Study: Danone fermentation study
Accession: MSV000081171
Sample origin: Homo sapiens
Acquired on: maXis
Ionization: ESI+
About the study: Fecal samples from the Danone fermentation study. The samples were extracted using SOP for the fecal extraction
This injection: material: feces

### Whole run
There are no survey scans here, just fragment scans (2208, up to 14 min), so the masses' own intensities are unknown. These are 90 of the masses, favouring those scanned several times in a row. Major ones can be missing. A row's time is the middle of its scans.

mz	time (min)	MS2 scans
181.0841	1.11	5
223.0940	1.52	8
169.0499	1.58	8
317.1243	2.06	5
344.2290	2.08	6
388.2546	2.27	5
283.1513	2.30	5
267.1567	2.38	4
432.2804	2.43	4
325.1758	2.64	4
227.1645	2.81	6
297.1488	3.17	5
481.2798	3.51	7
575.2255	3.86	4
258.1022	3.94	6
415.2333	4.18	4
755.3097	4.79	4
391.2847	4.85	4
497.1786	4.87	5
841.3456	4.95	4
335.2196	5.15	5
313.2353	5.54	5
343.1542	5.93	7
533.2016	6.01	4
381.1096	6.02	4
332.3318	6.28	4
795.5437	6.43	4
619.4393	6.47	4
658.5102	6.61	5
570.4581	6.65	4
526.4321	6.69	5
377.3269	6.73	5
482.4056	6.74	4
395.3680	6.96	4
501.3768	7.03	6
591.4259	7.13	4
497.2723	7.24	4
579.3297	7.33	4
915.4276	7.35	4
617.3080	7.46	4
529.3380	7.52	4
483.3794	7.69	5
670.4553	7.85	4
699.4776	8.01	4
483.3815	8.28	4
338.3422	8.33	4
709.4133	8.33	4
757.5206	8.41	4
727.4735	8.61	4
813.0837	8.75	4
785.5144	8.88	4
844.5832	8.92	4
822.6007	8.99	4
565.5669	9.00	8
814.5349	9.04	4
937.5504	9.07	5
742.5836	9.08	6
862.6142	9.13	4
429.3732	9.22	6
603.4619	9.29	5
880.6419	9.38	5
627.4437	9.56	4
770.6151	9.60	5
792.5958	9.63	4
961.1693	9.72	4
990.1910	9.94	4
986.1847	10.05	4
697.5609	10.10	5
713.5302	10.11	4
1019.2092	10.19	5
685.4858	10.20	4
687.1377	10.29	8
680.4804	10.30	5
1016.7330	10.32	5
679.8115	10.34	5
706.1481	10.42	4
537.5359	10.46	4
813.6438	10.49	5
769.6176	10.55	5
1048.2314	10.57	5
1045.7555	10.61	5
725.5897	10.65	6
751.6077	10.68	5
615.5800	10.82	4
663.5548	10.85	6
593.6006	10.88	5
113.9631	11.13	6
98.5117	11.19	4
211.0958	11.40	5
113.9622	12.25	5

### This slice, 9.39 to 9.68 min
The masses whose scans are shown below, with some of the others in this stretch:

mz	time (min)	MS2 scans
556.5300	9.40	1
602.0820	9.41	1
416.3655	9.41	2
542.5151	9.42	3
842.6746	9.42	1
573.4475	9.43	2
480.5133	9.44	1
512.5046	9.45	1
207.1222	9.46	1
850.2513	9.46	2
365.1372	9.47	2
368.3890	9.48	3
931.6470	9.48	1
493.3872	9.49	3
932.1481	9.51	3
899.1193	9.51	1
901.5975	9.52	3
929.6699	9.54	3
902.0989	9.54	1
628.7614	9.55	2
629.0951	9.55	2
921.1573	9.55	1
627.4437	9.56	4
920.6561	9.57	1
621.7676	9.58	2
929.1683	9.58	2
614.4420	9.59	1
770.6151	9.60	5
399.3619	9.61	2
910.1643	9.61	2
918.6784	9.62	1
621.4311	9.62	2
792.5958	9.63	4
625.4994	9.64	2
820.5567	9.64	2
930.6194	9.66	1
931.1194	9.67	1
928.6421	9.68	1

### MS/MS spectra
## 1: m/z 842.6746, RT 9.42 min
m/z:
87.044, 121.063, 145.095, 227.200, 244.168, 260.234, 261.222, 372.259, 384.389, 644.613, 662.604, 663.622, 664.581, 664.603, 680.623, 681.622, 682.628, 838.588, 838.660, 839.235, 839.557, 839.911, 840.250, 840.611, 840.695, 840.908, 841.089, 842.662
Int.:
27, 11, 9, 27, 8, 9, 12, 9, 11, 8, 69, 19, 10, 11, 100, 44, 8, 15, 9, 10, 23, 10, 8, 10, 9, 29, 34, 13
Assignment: Composition C48H92NO10+; not identified further. A better scan would help confirm this.

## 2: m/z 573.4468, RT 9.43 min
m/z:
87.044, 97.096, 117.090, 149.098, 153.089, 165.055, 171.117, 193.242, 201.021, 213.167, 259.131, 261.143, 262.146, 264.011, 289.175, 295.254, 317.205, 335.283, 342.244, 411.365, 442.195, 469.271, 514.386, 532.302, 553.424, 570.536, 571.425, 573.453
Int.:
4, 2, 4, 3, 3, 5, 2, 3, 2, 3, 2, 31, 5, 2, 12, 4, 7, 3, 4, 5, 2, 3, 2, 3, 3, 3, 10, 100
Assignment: Low-mass fragments fit 171.117 C13H15+, 87.044 C4H7O2+.

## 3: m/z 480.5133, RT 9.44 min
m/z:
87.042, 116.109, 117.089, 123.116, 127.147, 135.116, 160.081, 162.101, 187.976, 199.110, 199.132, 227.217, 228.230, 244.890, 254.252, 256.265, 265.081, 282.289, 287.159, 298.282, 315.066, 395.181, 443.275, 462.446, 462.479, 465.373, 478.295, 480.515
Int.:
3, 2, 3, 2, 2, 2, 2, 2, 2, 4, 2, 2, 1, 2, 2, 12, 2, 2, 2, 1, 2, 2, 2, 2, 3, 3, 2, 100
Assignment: Ion formula probably C32H66NO+. A better scan would help confirm this.

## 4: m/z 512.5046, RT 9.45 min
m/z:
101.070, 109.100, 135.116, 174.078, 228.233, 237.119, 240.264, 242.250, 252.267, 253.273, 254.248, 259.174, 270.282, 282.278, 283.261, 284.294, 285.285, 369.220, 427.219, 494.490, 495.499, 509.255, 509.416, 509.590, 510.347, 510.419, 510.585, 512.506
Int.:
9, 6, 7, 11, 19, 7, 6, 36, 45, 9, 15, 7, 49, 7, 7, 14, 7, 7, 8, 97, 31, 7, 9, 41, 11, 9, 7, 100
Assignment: Ion C32H66NO3+, likely [M+H]+ of C32H65NO3; structure open. Confidence 0.85. Class: Sphingolipids.
Assigned peaks:
- 109.100 C8H13+
- 135.116 C10H15+
- 252.267 C17H34N+
- 254.248 C16H32NO+
- 282.278 C18H36NO+
- 284.294 C18H38NO+
- 494.490 C32H64NO2+ (H2O lost)
- 512.506 precursor

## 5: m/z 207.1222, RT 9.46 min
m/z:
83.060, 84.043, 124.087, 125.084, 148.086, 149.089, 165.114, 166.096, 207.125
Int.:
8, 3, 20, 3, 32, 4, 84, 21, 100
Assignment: Ion C10H15N4O+, likely [M+H]+ of C10H14N4O; structure open. Confidence 0.81.
Assigned peaks:
- 83.060 C4H7N2+
- 124.087 C6H10N3+ (C4H5NO lost)
- 165.114 C8H13N4+ (C2H2O lost)
- 207.125 precursor

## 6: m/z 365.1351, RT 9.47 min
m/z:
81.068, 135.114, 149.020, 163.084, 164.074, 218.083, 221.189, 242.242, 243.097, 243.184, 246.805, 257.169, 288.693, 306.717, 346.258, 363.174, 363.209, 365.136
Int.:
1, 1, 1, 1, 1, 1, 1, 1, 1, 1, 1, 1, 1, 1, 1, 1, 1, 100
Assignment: Ion formula probably C20H22NaO5+. A better scan would help confirm this.

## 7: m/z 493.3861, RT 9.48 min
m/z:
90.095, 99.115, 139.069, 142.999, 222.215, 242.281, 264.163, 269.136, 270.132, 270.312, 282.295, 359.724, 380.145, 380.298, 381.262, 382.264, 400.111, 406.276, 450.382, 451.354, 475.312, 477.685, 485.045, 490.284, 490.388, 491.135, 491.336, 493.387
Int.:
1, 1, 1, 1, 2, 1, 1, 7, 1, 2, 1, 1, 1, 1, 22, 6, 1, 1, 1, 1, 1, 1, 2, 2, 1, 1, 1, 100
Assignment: Ion C28H54NaO5+, likely [M+Na]+ of C28H54O5; structure open. A better scan would help confirm this. Confidence 0.78.
Ranked candidates for C28H54O5 [M+Na]+:
- 2-ethylhexyl 6-[6-(2-ethylhexoxy)-6-oxohexoxy]hexanoate, CCCCC(CC)COC(=O)CCCCCOCCCCCC(=O)OCC(CC)CCCC 17%
- none of these 83%
Assigned peaks:
- 269.136 C12H22NaO5+
- 381.262 C20H38NaO5+
- 493.387 precursor

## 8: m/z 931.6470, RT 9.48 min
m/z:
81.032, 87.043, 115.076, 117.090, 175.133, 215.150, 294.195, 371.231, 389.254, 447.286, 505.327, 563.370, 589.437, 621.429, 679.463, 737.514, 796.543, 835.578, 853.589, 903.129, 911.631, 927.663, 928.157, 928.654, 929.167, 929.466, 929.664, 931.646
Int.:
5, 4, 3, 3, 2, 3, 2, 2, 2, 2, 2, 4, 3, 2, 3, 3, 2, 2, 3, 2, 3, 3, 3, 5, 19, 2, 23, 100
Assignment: Low-mass fragments fit 115.076 C6H11O2+, 87.043 C4H7O2+.

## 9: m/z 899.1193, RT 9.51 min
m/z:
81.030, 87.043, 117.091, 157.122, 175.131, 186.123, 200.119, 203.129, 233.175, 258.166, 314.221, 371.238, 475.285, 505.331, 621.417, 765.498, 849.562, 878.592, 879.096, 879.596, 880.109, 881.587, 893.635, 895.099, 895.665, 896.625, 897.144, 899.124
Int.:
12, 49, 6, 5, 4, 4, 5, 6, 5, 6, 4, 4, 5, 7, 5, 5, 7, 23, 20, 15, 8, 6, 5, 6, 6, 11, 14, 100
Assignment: Low-mass fragments fit 157.122 C9H17O2+, 87.043 C4H7O2+.

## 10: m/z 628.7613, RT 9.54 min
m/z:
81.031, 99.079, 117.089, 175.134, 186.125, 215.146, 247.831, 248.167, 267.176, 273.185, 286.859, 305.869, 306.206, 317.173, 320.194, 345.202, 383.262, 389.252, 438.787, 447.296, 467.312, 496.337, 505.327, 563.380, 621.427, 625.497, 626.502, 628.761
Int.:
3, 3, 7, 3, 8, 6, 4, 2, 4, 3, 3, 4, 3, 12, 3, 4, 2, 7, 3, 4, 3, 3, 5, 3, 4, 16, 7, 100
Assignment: Likely inorganic or metal-containing ion. A better scan would help confirm this. Confidence 0.78.

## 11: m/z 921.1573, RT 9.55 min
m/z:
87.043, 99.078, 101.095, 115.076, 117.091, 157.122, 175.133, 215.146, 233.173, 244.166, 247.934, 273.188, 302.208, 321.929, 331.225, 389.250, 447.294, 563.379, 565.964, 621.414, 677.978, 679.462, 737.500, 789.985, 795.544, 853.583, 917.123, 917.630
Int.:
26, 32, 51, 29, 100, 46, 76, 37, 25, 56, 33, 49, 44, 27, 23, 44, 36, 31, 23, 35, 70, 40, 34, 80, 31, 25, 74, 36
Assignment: Low-mass fragments fit 157.122 C9H17O2+, 115.076 C6H11O2+, 87.043 C4H7O2+.

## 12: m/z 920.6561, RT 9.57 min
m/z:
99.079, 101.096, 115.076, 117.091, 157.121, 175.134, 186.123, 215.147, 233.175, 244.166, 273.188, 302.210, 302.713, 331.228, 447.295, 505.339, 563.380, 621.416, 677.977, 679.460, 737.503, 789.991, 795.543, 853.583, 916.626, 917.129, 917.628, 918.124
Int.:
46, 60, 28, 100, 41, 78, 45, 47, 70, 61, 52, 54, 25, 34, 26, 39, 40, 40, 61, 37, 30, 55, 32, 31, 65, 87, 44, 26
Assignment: Low-mass fragments fit 117.091 C6H13O2+, 115.076 C6H11O2+.

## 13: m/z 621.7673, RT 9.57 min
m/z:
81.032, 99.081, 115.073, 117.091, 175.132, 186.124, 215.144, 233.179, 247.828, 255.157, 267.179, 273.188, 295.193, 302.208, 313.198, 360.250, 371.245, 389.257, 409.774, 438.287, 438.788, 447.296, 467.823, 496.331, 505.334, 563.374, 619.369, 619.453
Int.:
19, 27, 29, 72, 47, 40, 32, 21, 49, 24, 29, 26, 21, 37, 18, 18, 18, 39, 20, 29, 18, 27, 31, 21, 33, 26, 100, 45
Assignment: Low-mass fragments fit 117.091 C6H13O2+, 99.081 C6H11O+.

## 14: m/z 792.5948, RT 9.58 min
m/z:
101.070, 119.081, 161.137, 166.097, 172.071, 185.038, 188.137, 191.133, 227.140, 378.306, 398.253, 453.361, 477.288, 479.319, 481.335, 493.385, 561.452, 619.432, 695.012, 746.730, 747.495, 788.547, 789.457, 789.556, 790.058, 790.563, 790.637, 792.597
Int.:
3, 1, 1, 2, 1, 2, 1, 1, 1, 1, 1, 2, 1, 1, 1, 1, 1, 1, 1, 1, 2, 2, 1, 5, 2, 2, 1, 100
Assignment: Ion formula probably C44H83NNaO9+. Another ion of the same compound would help confirm this.

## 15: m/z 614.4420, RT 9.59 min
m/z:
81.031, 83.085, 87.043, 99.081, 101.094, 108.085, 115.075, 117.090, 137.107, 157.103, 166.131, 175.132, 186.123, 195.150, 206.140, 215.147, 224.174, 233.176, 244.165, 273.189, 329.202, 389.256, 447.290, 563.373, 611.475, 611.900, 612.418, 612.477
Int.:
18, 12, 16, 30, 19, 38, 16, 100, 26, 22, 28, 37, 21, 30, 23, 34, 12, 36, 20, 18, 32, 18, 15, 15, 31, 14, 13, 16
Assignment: Low-mass fragments fit 137.107 C8H13N2+, 99.081 C6H11O+, 83.085 C6H11+.

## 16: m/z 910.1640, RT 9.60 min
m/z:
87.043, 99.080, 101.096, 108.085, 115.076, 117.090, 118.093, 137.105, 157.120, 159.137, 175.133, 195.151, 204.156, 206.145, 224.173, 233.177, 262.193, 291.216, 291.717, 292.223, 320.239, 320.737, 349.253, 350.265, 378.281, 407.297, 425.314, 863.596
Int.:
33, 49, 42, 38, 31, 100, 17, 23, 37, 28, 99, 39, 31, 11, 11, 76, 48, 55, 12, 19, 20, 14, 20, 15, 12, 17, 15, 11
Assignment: Low-mass fragments fit 115.076 C6H11O2+, 87.043 C4H7O2+.

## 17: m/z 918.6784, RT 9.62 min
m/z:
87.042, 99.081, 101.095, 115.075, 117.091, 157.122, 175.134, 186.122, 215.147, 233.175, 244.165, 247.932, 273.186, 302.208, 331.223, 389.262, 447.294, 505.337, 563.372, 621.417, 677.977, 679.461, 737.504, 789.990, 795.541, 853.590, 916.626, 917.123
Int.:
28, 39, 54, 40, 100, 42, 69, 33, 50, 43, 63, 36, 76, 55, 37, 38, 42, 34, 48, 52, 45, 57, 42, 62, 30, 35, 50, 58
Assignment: Low-mass fragments fit 157.122 C9H17O2+, 99.081 C6H11O+.

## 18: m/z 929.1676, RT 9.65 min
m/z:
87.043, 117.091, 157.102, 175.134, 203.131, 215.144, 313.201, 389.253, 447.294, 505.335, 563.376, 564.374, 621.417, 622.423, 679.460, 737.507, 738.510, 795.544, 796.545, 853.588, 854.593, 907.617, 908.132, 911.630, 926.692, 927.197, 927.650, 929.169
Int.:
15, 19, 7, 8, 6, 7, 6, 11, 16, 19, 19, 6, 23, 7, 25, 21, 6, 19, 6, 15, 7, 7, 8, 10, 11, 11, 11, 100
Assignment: Low-mass fragments fit 87.043 C4H7O2+.

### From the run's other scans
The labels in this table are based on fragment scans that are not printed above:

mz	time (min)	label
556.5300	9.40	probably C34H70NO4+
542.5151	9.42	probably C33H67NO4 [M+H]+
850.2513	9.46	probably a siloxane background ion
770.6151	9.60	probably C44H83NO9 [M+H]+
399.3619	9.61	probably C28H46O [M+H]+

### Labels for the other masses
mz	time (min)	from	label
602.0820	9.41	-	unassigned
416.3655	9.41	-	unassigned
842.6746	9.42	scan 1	probably C48H92NO10+
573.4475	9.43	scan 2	unassigned
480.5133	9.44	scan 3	tentatively C32H66NO+
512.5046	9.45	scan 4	probably C32H65NO3 [M+H]+
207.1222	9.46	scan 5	probably C10H14N4O [M+H]+
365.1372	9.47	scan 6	tentatively C20H22NaO5+
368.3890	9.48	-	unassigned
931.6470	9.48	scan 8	unassigned
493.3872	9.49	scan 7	probably C28H54O5 [M+Na]+
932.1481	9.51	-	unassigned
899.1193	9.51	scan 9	unassigned
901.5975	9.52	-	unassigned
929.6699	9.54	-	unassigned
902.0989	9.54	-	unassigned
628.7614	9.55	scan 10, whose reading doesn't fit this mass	unassigned
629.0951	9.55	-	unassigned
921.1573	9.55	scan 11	unassigned
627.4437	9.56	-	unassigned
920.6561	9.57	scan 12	unassigned
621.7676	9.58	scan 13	unassigned
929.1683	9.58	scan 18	unassigned
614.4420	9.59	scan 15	unassigned
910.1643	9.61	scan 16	unassigned
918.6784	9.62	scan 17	unassigned
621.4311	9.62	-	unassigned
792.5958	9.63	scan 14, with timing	probably [M+Na]+ of the molecule that gives 770.6151 (C44H83NO9)
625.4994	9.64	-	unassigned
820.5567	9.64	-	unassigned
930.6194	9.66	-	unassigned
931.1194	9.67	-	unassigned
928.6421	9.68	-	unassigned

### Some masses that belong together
- At 9.60 min, 2 masses probably come from one molecule, C44H83NO9: 770.6151 [M+H]+ and 792.5958 [M+Na]+.